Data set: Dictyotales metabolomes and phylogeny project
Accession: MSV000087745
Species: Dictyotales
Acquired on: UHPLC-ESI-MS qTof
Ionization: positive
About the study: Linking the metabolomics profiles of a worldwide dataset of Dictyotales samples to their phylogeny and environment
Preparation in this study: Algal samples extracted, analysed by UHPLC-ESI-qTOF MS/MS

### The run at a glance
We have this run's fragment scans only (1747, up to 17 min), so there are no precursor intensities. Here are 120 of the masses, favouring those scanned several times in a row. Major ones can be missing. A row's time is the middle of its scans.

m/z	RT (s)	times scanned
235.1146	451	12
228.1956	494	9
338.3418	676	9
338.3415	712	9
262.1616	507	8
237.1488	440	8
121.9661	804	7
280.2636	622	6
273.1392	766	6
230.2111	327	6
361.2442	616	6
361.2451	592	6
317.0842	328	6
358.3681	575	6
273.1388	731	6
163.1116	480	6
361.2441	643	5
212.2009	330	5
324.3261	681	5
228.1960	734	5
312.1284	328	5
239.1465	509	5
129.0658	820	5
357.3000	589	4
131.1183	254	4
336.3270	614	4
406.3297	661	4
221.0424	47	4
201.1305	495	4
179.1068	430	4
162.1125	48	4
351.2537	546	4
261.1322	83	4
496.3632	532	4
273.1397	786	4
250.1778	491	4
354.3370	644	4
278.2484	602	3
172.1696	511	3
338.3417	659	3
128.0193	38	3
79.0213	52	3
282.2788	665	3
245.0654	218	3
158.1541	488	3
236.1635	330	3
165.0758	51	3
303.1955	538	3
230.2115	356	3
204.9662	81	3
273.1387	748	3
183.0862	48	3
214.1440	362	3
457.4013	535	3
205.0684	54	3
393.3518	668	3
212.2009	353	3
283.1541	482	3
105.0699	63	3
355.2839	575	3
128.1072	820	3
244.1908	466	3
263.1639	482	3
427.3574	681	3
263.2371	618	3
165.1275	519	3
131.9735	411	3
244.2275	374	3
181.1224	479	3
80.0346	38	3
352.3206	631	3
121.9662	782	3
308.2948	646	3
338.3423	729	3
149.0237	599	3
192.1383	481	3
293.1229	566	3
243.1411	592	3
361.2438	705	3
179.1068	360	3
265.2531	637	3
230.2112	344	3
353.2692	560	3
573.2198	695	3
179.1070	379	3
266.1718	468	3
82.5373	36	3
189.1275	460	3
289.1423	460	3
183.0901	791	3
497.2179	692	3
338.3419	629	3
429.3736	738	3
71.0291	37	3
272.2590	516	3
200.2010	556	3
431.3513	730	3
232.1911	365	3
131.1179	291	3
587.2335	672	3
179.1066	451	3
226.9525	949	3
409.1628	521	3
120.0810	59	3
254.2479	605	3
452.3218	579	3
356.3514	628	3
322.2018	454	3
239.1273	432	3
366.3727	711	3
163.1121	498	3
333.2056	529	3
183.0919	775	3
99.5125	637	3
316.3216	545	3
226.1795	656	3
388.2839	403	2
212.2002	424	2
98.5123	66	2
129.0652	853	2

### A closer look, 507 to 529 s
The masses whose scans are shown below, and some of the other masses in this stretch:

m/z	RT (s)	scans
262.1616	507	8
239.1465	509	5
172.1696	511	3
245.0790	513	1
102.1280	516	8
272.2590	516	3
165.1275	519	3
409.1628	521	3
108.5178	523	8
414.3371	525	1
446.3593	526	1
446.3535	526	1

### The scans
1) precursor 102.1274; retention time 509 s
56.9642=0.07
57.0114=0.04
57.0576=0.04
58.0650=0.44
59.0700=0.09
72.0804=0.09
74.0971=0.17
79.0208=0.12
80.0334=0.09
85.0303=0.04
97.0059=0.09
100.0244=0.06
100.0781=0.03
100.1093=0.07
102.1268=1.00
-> Fragments: 74.0971 C4H12N+, 58.0650 C3H8N+. Likely formula C6H15N ([M+H]+, ion C6H16N+). Likely class: Organonitrogen compounds.

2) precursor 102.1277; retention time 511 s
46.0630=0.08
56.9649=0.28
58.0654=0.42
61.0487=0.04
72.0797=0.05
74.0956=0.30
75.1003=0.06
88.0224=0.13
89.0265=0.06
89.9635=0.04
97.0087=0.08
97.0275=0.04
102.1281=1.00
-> Losses from the precursor: C2H4 to 74.0956. Assigned ions: 74.0956 C4H12N+, 58.0654 C3H8N+. Tentatively Triethylamine, CCN(CC)CC (C6H15N, [M+H]+).

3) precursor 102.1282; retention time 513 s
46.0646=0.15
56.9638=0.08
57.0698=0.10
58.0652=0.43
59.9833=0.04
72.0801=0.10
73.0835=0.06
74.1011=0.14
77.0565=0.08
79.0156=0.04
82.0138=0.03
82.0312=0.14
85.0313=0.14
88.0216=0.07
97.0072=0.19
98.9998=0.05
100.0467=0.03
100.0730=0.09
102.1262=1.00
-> Losses from the precursor: C2H7N to 57.0698. Small ions: 72.0801 C4H10N+, 58.0652 C3H8N+, 57.0698 C4H9+, 46.0646 C2H8N+.

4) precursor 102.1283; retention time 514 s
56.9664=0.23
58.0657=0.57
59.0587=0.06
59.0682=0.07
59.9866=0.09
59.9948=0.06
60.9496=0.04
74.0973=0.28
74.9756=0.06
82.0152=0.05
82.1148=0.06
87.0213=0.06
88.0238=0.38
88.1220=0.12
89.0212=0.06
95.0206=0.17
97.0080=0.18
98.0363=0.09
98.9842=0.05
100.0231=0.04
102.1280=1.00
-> Losses from the precursor: C2H4 to 74.0973. Small ions: 74.0973 C4H12N+, 58.0657 C3H8N+.

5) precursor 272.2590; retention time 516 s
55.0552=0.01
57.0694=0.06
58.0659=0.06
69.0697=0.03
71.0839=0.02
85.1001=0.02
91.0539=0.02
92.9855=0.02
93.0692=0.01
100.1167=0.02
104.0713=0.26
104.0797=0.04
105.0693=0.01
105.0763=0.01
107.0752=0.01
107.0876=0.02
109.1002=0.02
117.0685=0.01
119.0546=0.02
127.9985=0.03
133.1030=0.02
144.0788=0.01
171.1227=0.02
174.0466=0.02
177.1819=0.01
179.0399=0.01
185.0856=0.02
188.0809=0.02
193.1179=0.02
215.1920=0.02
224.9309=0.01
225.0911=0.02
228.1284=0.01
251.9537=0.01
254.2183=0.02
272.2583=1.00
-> Assigned product ions: 104.0713 C4H10NO2+, 57.0694 C4H9+. Tentative composition C16H34NO2+.
Possible structures (probability):
  2-(Dodecyldimethylammonio)acetate, CCCCCCCCCCCC[N+](C)(C)CC(=O)[O-] as [M+H]+, p=0.33
  Dodecyl methacrylate, C=C(C)C(=O)OCCCCCCCCCCCC as [M+NH4]+, p=0.05
  other, p=0.62

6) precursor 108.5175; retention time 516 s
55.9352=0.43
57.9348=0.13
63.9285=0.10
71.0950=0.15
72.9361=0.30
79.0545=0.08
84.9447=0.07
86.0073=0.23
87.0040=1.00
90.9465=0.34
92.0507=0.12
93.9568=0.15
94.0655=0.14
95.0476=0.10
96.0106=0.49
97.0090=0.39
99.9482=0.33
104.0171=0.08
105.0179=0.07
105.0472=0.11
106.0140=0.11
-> No annotation.

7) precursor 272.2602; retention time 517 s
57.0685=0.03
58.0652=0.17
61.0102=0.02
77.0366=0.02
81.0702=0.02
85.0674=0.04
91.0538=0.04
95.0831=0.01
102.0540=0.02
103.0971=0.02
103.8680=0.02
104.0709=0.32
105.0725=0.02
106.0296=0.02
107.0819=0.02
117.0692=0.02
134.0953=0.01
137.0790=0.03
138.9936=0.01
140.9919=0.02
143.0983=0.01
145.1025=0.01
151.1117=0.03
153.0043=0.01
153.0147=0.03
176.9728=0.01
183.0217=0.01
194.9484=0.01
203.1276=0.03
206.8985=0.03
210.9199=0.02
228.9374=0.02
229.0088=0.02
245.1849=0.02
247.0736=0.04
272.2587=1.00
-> Small ions: 104.0709 C4H10NO2+, 58.0652 C3H8N+.

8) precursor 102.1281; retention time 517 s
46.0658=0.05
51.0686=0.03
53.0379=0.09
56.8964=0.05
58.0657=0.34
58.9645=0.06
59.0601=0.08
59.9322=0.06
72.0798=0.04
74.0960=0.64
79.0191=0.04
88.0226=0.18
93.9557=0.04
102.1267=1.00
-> Losses from the precursor: C2H4 to 74.0960. Likely formula C6H15N ([M+H]+, ion C6H16N+). Likely class: Organonitrogen compounds. This scan alone may not settle the call.
Possible structures for C6H15N [M+H]+ (probability):
  Triethylamine, CCN(CC)CC, p=0.46
  other, p=0.54

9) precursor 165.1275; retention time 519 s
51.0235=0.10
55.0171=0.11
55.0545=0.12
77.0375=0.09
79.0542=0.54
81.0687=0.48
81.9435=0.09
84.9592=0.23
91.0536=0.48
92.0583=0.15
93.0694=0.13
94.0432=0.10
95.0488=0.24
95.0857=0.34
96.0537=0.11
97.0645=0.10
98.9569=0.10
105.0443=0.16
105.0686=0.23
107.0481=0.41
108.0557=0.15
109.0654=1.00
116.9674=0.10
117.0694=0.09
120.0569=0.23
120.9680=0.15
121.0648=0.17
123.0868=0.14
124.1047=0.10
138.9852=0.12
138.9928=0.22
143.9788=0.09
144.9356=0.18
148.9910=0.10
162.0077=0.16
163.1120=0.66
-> Losses from the precursor: C4H8 to 109.0654, C5H8 to 97.0645. Assigned ions: 109.0654 C7H9O+, 79.0542 C6H7+. Tentatively Jasmone, CCC=CCC1=C(C)CCC1=O (C11H16O, [M+H]+).

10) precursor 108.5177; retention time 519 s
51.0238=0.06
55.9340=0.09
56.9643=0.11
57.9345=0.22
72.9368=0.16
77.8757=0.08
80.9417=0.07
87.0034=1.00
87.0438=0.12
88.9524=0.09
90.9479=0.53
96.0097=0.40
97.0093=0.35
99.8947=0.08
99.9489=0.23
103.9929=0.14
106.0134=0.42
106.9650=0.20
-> No annotation.

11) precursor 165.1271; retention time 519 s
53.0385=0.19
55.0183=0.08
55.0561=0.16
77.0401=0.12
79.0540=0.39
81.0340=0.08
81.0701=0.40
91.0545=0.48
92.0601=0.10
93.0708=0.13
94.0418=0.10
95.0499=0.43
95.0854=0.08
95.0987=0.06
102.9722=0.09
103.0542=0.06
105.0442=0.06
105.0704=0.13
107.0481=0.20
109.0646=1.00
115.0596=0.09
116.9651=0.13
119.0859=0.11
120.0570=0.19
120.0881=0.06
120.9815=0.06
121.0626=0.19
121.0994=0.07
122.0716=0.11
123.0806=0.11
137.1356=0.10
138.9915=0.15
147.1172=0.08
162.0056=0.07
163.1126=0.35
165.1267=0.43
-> Likely formula C11H16O ([M+H]+, ion C11H17O+).
Possible structures for C11H16O [M+H]+ (probability):
  Jasmone, CCC=CCC1=C(C)CCC1=O, p=0.43
  4-pentylidenecyclohex-2-en-1-one, CCCCC=C1C=CC(=O)CC1, p=0.09
  4-(3-methylbutylidene)cyclohex-2-en-1-one, CC(C)CC=C1C=CC(=O)CC1, p=0.05
  5-pentylcyclohexa-2,4-dien-1-one, CCCCCC1=CC=CC(=O)C1, p=0.03
  other, p=0.40

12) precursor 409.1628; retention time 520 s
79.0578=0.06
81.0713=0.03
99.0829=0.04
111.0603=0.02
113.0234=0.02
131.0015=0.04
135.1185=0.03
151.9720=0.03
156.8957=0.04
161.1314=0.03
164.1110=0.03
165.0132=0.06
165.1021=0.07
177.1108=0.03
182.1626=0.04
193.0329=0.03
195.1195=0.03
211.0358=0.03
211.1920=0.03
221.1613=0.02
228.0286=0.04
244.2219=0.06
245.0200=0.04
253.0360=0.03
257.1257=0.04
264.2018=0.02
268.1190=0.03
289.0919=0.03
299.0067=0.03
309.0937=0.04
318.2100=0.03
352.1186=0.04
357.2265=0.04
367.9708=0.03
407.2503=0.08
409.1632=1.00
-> Tentative composition C22H26NaO6+. This scan alone may not settle the call.

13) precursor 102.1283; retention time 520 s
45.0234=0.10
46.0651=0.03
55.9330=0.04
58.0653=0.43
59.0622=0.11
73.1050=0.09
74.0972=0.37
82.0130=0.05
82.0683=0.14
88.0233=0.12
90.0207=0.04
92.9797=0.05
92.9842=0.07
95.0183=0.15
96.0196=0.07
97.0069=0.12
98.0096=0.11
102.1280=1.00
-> Losses from the precursor: C2H4 to 74.0972. Likely formula C6H15N ([M+H]+, ion C6H16N+).

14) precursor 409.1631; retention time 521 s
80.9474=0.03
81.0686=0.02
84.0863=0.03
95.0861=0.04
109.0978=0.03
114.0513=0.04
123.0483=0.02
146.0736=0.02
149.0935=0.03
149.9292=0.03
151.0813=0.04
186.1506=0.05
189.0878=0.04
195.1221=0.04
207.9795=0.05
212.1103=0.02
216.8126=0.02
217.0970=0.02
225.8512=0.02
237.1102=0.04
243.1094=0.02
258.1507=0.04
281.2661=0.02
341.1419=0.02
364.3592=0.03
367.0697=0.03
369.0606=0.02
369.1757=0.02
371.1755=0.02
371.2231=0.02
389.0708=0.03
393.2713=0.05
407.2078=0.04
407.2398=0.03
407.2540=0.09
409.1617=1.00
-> Tentative composition C22H26NaO6+. This scan alone may not settle the call.

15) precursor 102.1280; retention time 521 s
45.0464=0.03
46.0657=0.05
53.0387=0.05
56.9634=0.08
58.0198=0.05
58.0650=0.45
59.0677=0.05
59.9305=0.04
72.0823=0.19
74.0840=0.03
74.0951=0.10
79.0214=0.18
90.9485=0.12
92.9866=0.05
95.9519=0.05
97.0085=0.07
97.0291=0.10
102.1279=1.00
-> Losses from the precursor: C4H8 to 46.0657. Assigned product ions: 58.0650 C3H8N+, 46.0657 C2H8N+. Likely formula C6H15N ([M+H]+, ion C6H16N+).

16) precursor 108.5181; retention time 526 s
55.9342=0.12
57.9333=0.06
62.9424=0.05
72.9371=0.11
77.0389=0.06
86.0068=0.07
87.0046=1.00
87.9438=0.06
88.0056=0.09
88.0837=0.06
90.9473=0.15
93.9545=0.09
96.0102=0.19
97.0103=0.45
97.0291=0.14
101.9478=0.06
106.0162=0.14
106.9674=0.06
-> Unknown.

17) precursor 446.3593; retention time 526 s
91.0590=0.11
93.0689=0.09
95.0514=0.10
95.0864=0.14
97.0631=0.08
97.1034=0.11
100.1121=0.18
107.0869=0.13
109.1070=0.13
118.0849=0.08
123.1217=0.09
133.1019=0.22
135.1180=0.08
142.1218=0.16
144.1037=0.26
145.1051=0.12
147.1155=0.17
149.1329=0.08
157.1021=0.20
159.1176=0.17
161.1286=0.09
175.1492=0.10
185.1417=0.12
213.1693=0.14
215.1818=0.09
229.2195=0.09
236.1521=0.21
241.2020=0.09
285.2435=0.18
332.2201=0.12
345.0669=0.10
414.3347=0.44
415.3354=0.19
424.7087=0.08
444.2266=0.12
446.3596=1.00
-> Losses from the precursor: CH4O to 414.3347. Small ions: 159.1176 C12H15+, 157.1021 C12H13+, 133.1019 C10H13+, 100.1121 C6H14N+, 95.0864 C7H11+.

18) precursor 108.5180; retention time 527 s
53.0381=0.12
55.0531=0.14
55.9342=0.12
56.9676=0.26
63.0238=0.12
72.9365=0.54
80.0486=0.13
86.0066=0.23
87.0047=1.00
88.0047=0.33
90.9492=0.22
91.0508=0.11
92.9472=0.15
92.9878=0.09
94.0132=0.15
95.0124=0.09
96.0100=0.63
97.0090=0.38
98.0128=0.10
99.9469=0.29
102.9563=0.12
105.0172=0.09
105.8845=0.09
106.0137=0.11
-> Unassigned.

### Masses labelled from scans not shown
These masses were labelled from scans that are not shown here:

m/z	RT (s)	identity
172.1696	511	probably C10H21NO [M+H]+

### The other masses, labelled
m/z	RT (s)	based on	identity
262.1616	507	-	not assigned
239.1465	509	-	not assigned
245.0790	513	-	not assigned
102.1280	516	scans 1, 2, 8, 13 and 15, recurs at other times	tentatively Triethylamine, C6H15N [M+H]+, usually a lab contaminant (perhaps background, or a peak's tail)
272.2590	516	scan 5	tentatively C16H34NO2+
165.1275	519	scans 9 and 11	tentatively Jasmone, C11H16O [M+H]+
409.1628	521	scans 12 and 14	tentatively C22H26NaO6+
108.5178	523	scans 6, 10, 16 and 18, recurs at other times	not assigned (perhaps background, or a peak's tail)
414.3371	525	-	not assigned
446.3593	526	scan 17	not assigned
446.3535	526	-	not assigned